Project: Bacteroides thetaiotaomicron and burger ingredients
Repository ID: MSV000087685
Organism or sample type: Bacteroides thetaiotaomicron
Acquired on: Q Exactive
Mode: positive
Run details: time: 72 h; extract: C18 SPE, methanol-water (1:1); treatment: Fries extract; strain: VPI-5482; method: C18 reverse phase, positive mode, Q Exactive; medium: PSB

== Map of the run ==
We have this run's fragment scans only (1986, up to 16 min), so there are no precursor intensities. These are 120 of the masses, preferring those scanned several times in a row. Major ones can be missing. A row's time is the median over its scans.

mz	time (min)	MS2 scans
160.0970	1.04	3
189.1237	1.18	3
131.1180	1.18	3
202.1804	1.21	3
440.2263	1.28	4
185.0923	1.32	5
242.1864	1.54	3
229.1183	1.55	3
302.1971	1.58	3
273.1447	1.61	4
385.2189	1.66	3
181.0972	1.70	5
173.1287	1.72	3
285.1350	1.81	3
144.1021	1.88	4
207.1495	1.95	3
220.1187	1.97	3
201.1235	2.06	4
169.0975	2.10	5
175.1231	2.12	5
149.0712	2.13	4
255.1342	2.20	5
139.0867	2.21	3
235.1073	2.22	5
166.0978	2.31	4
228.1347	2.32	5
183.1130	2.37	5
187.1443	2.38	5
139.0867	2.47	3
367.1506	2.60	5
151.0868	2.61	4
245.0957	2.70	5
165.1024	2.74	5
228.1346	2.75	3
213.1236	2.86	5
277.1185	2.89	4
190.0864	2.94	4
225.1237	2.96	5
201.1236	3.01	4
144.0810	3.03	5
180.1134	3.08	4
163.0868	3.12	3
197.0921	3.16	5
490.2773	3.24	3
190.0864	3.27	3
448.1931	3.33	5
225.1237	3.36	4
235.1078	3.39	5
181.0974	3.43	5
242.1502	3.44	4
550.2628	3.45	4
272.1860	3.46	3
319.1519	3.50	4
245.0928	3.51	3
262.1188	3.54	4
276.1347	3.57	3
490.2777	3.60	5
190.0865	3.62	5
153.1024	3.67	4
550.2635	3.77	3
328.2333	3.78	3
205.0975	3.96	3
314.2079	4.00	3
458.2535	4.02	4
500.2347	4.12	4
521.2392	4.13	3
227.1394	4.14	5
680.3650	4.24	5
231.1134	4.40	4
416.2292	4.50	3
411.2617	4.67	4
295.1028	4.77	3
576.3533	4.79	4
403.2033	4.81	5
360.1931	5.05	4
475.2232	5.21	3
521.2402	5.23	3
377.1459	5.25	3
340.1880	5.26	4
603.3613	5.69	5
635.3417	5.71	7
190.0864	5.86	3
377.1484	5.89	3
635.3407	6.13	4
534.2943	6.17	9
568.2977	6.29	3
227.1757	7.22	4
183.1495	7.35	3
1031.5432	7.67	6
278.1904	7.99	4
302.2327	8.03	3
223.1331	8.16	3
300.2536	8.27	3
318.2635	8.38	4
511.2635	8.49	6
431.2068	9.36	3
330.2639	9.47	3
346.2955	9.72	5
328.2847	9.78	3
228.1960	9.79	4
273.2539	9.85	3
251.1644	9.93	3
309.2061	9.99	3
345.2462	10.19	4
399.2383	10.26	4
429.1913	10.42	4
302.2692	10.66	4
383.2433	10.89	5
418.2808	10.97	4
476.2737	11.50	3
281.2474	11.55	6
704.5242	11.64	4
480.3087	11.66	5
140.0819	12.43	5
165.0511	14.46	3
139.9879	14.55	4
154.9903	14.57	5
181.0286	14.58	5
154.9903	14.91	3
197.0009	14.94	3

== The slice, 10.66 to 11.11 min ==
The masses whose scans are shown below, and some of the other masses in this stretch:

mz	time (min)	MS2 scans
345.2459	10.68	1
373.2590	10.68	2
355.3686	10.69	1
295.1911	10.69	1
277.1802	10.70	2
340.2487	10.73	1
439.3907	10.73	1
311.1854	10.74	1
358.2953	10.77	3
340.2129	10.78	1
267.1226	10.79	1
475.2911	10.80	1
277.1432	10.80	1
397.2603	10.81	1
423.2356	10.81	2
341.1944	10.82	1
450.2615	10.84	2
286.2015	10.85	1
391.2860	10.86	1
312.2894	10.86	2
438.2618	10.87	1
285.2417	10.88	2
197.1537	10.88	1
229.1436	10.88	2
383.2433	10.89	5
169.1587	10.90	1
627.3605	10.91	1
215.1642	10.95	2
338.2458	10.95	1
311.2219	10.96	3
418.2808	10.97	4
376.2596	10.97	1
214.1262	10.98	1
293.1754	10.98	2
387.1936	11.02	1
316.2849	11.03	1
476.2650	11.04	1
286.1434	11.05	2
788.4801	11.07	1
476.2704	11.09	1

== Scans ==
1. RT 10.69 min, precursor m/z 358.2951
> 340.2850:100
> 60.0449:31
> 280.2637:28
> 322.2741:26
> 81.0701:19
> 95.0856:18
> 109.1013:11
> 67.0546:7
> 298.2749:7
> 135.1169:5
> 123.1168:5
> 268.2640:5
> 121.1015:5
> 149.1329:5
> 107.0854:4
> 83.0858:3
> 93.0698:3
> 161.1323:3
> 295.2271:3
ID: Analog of Cer 20:1;O2; mass difference +15.9949, +O. Ion C20H40NO4+, neutral C20H39NO4. The link is tentative.
Fragment ions: 340.2850 C20H38NO3+ (H2O lost) | 322.2741 C20H36NO2+ (2 H2O lost) | 298.2749 C18H36NO2+ (C2H4O2 lost) | 280.2637 C18H34NO+ (C2H6O3 lost) | 268.2640 C17H34NO+ (C3H6O3 lost) | 149.1329 C11H17+ | 135.1169 C10H15+ | 123.1168 C9H15+ | 121.1015 C9H13+ | 109.1013 C8H13+ | 107.0854 C8H11+ | 95.0856 C7H11+ | 93.0698 C7H9+ | 83.0858 C6H11+ | 81.0701 C6H9+ | 67.0546 C5H7+ | 60.0449 C2H6NO+

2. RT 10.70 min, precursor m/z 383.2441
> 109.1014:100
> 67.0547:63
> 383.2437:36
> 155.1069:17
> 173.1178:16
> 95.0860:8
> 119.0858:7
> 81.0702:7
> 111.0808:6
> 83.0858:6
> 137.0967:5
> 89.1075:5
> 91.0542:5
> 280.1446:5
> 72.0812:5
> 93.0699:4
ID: Tentative formulas, best first: C21H35O6+ 0.60; C22H31N4O2+ 0.19. If C21H35O6+: assigned ions: 173.1178 C9H17O3+, 155.1069 C9H15O2+, 137.0967 C9H13O+, 119.0858 C9H11+, 111.0808 C7H11O+, 109.1014 C8H13+, 95.0860 C7H11+, 93.0699 C7H9+, 91.0542 C7H7+, 83.0858 C6H11+, 81.0702 C6H9+, 67.0547 C5H7+. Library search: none.

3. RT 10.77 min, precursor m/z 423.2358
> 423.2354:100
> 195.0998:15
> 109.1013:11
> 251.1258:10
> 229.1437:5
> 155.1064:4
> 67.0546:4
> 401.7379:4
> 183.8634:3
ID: Tentative composition C21H36NaO7+.
Fragment ions: 423.2354 precursor | 251.1258 C12H20NaO4+ | 229.1437 C12H21O4+ | 195.0998 C9H16NaO3+ | 155.1064 C9H15O2+ | 109.1013 C8H13+ | 67.0546 C5H7+

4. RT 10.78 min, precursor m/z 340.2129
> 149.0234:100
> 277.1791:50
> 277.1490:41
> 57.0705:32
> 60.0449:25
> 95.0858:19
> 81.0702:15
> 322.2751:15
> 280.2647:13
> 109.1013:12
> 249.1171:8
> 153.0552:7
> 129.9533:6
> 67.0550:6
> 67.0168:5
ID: By mass alone: 153.0552 C8H9O3+, 109.1013 C8H13+, 95.0858 C7H11+, 81.0702 C6H9+, 67.0550 C5H7+, 60.0449 C2H6NO+, 57.0705 C4H9+. No confident formula. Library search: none.

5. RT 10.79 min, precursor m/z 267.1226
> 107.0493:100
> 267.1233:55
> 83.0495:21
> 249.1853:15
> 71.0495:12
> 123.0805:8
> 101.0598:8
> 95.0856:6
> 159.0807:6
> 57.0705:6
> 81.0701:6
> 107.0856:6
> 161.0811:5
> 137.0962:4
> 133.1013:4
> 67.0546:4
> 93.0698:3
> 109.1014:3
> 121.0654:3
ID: Ion formula C14H19O5+; adduct and structure open. Confidence 0.99.
Fragment ions: 267.1233 precursor | 161.0811 C7H13O4+ | 159.0807 C11H11O+ | 123.0805 C8H11O+ | 107.0856 C8H11+ | 107.0493 C7H7O+ | 101.0598 C5H9O2+ | 95.0856 C7H11+ | 83.0495 C5H7O+ | 81.0701 C6H9+ | 71.0495 C4H7O+ | 57.0705 C4H9+

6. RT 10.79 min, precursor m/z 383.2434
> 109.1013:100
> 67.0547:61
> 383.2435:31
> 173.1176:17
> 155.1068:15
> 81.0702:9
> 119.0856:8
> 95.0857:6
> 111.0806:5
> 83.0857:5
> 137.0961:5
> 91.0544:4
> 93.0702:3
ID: Ion C21H35O6+, likely [M+H]+ of C21H34O6; structure open. This scan alone may not settle the call. Confidence 0.72.
Fragment ions: 383.2435 precursor | 173.1176 C9H17O3+ | 155.1068 C9H15O2+ | 137.0961 C9H13O+ | 119.0856 C9H11+ | 111.0806 C7H11O+ | 109.1013 C8H13+ | 95.0857 C7H11+ | 91.0544 C7H7+ | 83.0857 C6H11+ | 81.0702 C6H9+ | 67.0547 C5H7+

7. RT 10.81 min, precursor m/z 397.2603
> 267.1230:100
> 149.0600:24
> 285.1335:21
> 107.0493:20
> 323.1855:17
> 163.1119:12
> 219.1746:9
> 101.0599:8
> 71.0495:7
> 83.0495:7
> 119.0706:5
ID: [M+H]+ of C22H36O6, probably CC(C)(C)c1cc(CCC(=O)OCC(CO)(CO)CO)cc(C(C)(C)C)c1O. Confidence 0.71. Class: Fatty Acyls.
Candidates for C22H36O6 [M+H]+, with the chance of each: 0.71 CC(C)(C)c1cc(CCC(=O)OCC(CO)(CO)CO)cc(C(C)(C)C)c1O | 0.03 CC(C)(C)c1cc(CCC(=O)C(O)C(CO)(CO)CO)cc(C(C)(C)C)c1O | 0.26 none of these
Fragment ions: 323.1855 C18H27O5+ (C4H10O lost) | 285.1335 C14H21O6+ | 267.1230 C14H19O5+ | 219.1746 C15H23O+ (*Cc1cc(C(C)(C)C)c(O)c(C(C)(C)C)c1) | 163.1119 C11H15O+ | 149.0600 C9H9O2+ | 119.0706 C5H11O3+ (*CC(CO)(CO)CO) | 107.0493 C7H7O+ hydroxybenzyl | 101.0599 C5H9O2+ | 83.0495 C5H7O+ | 71.0495 C4H7O+

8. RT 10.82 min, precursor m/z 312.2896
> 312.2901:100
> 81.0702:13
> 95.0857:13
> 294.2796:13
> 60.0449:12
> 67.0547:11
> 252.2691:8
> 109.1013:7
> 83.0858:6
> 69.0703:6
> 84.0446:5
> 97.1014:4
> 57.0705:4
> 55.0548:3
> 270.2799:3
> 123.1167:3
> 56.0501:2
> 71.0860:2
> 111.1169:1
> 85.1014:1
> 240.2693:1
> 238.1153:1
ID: Ion formula C19H38NO2+; adduct and structure open. Confidence 0.99.
Fragment ions: 312.2901 precursor | 294.2796 C19H36NO+ (H2O lost) | 270.2799 C17H36NO+ (C2H2O lost) | 252.2691 C17H34N+ (C2H4O2 lost) | 240.2693 C16H34N+ (C3H4O2 lost) | 123.1167 C9H15+ | 111.1169 C8H15+ | 109.1013 C8H13+ | 97.1014 C7H13+ | 95.0857 C7H11+ | 85.1014 C6H13+ | 84.0446 C4H6NO+ | 83.0858 C6H11+ | 81.0702 C6H9+ | 71.0860 C5H11+ | 69.0703 C5H9+ | 67.0547 C5H7+ | 60.0449 C2H6NO+ | 57.0705 C4H9+ | 56.0501 C3H6N+ | 55.0548 C4H7+

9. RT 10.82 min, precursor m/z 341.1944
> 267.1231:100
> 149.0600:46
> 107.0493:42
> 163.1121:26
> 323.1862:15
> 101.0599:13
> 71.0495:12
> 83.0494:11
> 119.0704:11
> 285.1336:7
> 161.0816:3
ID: Ion C18H29O6+, likely [M+H]+ of C18H28O6; structure open. Confidence 1.00. Class: Benzene and substituted derivatives.
Candidates for C18H28O6 [M+H]+, with the chance of each: 0.21 CC(C)(C)c1cc(CCC(=O)OCC(CO)(CO)CO)ccc1O (in silico) | 0.79 none of these
Fragment ions: 323.1862 C18H27O5+ (H2O lost) | 285.1336 C14H21O6+ (C4H8 lost) | 267.1231 C14H19O5+ (C4H10O lost) | 163.1121 C11H15O+ | 149.0600 C9H9O2+ | 119.0704 C5H11O3+ | 107.0493 C7H7O+ | 101.0599 C5H9O2+ | 83.0494 C5H7O+ | 71.0495 C4H7O+

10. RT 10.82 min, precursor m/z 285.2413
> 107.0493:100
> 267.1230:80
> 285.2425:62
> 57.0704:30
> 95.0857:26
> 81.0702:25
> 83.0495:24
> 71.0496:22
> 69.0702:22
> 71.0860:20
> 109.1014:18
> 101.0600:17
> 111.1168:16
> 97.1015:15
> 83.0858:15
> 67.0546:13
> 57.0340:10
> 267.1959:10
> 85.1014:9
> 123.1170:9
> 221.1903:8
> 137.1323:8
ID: Tentative composition C17H33O3+. This scan alone may not settle the call. Confidence 0.63.
Fragment ions: 285.2425 precursor | 221.1903 C15H25O+ | 137.1323 C10H17+ | 123.1170 C9H15+ | 111.1168 C8H15+ | 109.1014 C8H13+ | 107.0493 C7H7O+ | 101.0600 C5H9O2+ | 97.1015 C7H13+ | 95.0857 C7H11+ | 85.1014 C6H13+ | 83.0858 C6H11+ | 83.0495 C5H7O+ | 81.0702 C6H9+ | 71.0860 C5H11+ | 71.0496 C4H7O+ | 69.0702 C5H9+ | 67.0546 C5H7+ | 57.0704 C4H9+ | 57.0340 C3H5O+

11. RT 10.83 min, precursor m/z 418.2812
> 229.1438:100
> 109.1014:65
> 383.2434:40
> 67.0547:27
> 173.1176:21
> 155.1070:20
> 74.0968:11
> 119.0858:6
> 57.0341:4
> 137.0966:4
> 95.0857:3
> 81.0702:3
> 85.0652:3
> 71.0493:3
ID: Tentative composition C21H40NO7+.
Fragment ions: 383.2434 C21H35O6+ (H2O + NH3 lost) | 229.1438 C12H21O4+ | 173.1176 C9H17O3+ | 155.1070 C9H15O2+ | 137.0966 C9H13O+ | 119.0858 C9H11+ | 109.1014 C8H13+ | 67.0547 C5H7+ | 57.0341 C3H5O+

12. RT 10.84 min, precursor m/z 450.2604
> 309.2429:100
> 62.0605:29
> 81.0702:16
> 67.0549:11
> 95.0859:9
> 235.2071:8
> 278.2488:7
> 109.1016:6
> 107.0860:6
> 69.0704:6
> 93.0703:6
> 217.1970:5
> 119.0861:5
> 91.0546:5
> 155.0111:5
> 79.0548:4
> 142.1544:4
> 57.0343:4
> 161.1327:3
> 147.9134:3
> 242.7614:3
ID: Fragments are those of a lysophosphatidylethanolamine. Mass fits LPE 16:2, C21H40NO7P, as [M+H]+. The chain is known only by its carbons and double bonds.
Fragment ions: 309.2429 C19H33O3+ | 278.2488 C18H32NO+ | 155.0111 C3H8O5P+ | 119.0861 C9H11+ | 109.1016 C8H13+ | 107.0860 C8H11+ | 95.0859 C7H11+ | 93.0703 C7H9+ | 91.0546 C7H7+ | 81.0702 C6H9+ | 79.0548 C6H7+ | 69.0704 C5H9+ | 67.0549 C5H7+ | 62.0605 C2H8NO+

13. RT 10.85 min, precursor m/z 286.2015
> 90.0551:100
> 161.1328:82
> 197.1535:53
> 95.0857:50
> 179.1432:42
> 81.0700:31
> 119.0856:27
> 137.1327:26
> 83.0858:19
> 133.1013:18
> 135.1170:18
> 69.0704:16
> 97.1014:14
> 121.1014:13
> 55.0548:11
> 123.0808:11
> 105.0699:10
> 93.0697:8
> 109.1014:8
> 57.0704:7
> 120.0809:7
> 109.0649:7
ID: Ion formula C15H28NO4+; adduct and structure open. Confidence 1.00. Class: Carboxylic acids and derivatives.
Fragment ions: 197.1535 C12H21O2+ (C3H7NO2 lost) | 179.1432 C12H19O+ | 161.1328 C12H17+ | 137.1327 C10H17+ | 135.1170 C10H15+ | 133.1013 C10H13+ | 123.0808 C8H11O+ | 121.1014 C9H13+ | 120.0809 C8H10N+ | 119.0856 C9H11+ | 109.1014 C8H13+ | 109.0649 C7H9O+ | 105.0699 C8H9+ | 97.1014 C7H13+ | 95.0857 C7H11+ | 93.0697 C7H9+ | 90.0551 C3H8NO2+ | 83.0858 C6H11+ | 81.0700 C6H9+ | 69.0704 C5H9+ | 57.0704 C4H9+ | 55.0548 C4H7+

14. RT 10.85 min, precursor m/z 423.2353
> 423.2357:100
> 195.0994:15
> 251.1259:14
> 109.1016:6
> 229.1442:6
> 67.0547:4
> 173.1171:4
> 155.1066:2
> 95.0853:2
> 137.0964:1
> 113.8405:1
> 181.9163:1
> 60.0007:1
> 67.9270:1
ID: Tentative composition C21H36NaO7+.
Fragment ions: 423.2357 precursor | 251.1259 C12H20NaO4+ | 229.1442 C12H21O4+ | 195.0994 C9H16NaO3+ | 173.1171 C9H17O3+ | 155.1066 C9H15O2+ | 137.0964 C9H13O+ | 109.1016 C8H13+ | 95.0853 C7H11+ | 67.0547 C5H7+

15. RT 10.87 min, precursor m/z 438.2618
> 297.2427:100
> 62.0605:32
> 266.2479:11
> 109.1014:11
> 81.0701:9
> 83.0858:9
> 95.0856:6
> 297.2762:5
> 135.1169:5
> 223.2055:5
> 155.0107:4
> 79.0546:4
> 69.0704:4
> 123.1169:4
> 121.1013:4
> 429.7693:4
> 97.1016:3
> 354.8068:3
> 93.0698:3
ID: [M+H]+ of LPE 15:1, C20H40NO7P (rule-based lipid annotation).
Fragment ions: 297.2427 C18H33O3+ | 266.2479 C17H32NO+ | 223.2055 C15H27O+ | 155.0107 C3H8O5P+ | 135.1169 C10H15+ | 109.1014 C8H13+ | 95.0856 C7H11+ | 83.0858 C6H11+ | 81.0701 C6H9+ | 79.0546 C6H7+ | 69.0704 C5H9+ | 62.0605 C2H8NO+

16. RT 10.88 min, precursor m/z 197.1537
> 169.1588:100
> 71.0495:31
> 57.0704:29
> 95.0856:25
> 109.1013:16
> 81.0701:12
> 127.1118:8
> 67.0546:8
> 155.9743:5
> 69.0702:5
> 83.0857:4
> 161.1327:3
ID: Ion formula C12H21O2+; adduct and structure open. Confidence 1.00.
Fragment ions: 169.1588 C11H21O+ (CO lost) | 127.1118 C8H15O+ (C4H6O lost) | 109.1013 C8H13+ (C4H8O2 lost) | 95.0856 C7H11+ | 83.0857 C6H11+ | 81.0701 C6H9+ | 71.0495 C4H7O+ | 69.0702 C5H9+ | 67.0546 C5H7+ | 57.0704 C4H9+

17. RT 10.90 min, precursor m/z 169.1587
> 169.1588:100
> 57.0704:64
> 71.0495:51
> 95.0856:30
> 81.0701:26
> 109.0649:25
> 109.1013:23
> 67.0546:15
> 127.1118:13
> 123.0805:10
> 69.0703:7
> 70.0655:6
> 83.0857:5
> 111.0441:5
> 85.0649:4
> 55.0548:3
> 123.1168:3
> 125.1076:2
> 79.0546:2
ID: Ion formula C11H21O+; adduct and structure open. Possibly formed in the source. Confidence 1.00.
Fragment ions: 169.1588 precursor | 127.1118 C8H15O+ (C3H6 lost) | 123.1168 C9H15+ (C2H6O lost) | 109.1013 C8H13+ (C3H8O lost) | 95.0856 C7H11+ (C4H10O lost) | 85.0649 C5H9O+ (C6H12 lost) | 83.0857 C6H11+ (C5H10O lost) | 81.0701 C6H9+ (C5H12O lost) | 71.0495 C4H7O+ (C7H14 lost) | 69.0703 C5H9+ | 67.0546 C5H7+ | 57.0704 C4H9+ | 55.0548 C4H7+

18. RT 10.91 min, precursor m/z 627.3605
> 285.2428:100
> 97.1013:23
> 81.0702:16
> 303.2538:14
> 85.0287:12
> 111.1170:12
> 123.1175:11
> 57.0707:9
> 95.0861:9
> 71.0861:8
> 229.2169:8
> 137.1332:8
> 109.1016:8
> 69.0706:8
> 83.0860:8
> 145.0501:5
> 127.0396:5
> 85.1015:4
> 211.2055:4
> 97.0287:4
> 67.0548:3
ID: Tentative composition C29H55O14+.
Fragment ions: 303.2538 C17H35O4+ | 285.2428 C17H33O3+ | 229.2169 C14H29O2+ | 211.2055 C14H27O+ | 145.0501 C6H9O4+ | 137.1332 C10H17+ | 127.0396 C6H7O3+ | 123.1175 C9H15+ | 111.1170 C8H15+ | 109.1016 C8H13+ | 97.1013 C7H13+ | 95.0861 C7H11+ | 85.1015 C6H13+ | 85.0287 C4H5O2+ | 83.0860 C6H11+ | 81.0702 C6H9+ | 71.0861 C5H11+ | 69.0706 C5H9+ | 57.0707 C4H9+

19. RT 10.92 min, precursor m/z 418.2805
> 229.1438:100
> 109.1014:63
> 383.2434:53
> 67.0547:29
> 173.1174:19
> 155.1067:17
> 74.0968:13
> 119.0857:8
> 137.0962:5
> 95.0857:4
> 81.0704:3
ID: Tentative composition C21H40NO7+.
Fragment ions: 383.2434 C21H35O6+ (H2O + NH3 lost) | 229.1438 C12H21O4+ | 173.1174 C9H17O3+ | 155.1067 C9H15O2+ | 137.0962 C9H13O+ | 119.0857 C9H11+ | 109.1014 C8H13+ | 95.0857 C7H11+ | 67.0547 C5H7+

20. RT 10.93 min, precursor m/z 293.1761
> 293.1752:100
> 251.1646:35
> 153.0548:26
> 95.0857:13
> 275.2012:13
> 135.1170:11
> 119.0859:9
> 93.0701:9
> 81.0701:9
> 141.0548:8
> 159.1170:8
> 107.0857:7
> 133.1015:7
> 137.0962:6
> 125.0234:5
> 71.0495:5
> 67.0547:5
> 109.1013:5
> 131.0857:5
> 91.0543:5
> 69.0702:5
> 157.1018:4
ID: Tentative composition C17H25O4+. Confidence 0.80.
Fragment ions: 293.1752 precursor | 251.1646 C15H23O3+ (C2H2O lost) | 159.1170 C12H15+ | 157.1018 C12H13+ | 153.0548 C8H9O3+ | 141.0548 C7H9O3+ | 137.0962 C9H13O+ | 135.1170 C10H15+ | 133.1015 C10H13+ | 131.0857 C10H11+ | 125.0234 C6H5O3+ | 119.0859 C9H11+ | 109.1013 C8H13+ | 107.0857 C8H11+ | 95.0857 C7H11+ | 93.0701 C7H9+ | 91.0543 C7H7+ | 81.0701 C6H9+ | 71.0495 C4H7O+ | 69.0702 C5H9+ | 67.0547 C5H7+

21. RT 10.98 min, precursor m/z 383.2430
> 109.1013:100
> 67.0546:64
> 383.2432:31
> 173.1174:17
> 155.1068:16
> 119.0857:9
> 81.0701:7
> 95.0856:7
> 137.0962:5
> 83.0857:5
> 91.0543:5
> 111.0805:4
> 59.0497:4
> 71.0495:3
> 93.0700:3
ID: Tentative composition C21H35O6+. This scan alone may not settle the call. Confidence 0.88.
Fragment ions: 383.2432 precursor | 173.1174 C9H17O3+ | 155.1068 C9H15O2+ | 137.0962 C9H13O+ | 119.0857 C9H11+ | 111.0805 C7H11O+ | 109.1013 C8H13+ | 95.0856 C7H11+ | 91.0543 C7H7+ | 83.0857 C6H11+ | 81.0701 C6H9+ | 67.0546 C5H7+

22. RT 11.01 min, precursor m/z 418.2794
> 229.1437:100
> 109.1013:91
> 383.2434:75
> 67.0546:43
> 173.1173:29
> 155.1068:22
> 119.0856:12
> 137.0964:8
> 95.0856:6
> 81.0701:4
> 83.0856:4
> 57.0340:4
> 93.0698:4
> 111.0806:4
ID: Tentative composition C21H40NO7+.
Fragment ions: 383.2434 C21H35O6+ (H2O + NH3 lost) | 229.1437 C12H21O4+ | 173.1173 C9H17O3+ | 155.1068 C9H15O2+ | 137.0964 C9H13O+ | 119.0856 C9H11+ | 109.1013 C8H13+ | 95.0856 C7H11+ | 81.0701 C6H9+ | 67.0546 C5H7+

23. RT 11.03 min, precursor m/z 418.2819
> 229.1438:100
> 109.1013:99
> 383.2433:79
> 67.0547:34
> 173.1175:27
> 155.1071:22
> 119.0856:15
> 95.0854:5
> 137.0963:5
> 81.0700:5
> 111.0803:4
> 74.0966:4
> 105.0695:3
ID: Tentative composition C21H40NO7+.
Fragment ions: 383.2433 C21H35O6+ (H2O + NH3 lost) | 229.1438 C12H21O4+ | 173.1175 C9H17O3+ | 155.1071 C9H15O2+ | 137.0963 C9H13O+ | 119.0856 C9H11+ | 109.1013 C8H13+ | 95.0854 C7H11+ | 81.0700 C6H9+ | 67.0547 C5H7+

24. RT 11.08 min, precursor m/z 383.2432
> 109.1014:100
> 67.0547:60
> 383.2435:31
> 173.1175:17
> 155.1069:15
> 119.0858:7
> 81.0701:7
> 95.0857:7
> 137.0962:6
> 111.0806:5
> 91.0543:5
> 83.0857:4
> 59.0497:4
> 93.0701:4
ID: Tentative composition C21H35O6+. This scan alone may not settle the call. Confidence 0.88.
Fragment ions: 383.2435 precursor | 173.1175 C9H17O3+ | 155.1069 C9H15O2+ | 137.0962 C9H13O+ | 119.0858 C9H11+ | 111.0806 C7H11O+ | 109.1014 C8H13+ | 95.0857 C7H11+ | 91.0543 C7H7+ | 83.0857 C6H11+ | 81.0701 C6H9+ | 67.0547 C5H7+

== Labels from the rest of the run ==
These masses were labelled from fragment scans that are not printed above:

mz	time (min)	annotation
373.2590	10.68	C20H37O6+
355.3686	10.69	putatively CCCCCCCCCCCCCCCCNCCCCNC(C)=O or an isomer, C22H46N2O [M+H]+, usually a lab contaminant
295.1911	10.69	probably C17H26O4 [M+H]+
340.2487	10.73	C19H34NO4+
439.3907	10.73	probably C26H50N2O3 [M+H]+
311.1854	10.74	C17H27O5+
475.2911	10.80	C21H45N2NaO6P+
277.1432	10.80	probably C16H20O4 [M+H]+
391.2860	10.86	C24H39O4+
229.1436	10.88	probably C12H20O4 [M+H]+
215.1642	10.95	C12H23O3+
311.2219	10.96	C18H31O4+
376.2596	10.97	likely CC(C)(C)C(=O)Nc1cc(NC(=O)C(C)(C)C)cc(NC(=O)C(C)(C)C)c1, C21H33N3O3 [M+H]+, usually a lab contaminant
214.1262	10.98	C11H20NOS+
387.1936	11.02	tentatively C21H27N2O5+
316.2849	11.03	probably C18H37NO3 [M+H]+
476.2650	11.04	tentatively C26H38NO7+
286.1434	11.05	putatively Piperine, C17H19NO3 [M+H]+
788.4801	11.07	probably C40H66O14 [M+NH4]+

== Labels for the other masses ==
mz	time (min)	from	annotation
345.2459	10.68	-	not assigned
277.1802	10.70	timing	probably [M+H-H2O]+ of the molecule that gives 295.1911 (C17H26O4)
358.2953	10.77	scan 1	C20H40NO4+
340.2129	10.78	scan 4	not assigned
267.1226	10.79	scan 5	C14H19O5+
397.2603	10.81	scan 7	likely CC(C)(C)c1cc(CCC(=O)OCC(CO)(CO)CO)cc(C(C)(C)C)c1O, C22H36O6 [M+H]+, usually a lab contaminant
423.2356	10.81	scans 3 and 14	tentatively C21H36NaO7+
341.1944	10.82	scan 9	probably C18H28O6 [M+H]+
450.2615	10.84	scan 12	LPE 16:2, C21H40NO7P [M+H]+
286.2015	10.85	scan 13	C15H28NO4+
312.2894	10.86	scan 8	C19H38NO2+
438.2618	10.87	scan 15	LPE 15:1, C20H40NO7P [M+H]+
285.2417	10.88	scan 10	tentatively C17H33O3+
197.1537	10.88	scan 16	C12H21O2+
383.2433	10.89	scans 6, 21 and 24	probably C21H34O6 [M+H]+
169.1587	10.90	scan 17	C11H21O+
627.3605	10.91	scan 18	tentatively C29H55O14+
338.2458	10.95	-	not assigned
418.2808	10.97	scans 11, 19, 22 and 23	tentatively C21H40NO7+
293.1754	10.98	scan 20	tentatively C17H25O4+
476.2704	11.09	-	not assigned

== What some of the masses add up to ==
- At 10.69 min, 2 masses probably come from one molecule, C17H26O4: 295.1911 [M+H]+ and 277.1802 [M+H-H2O]+.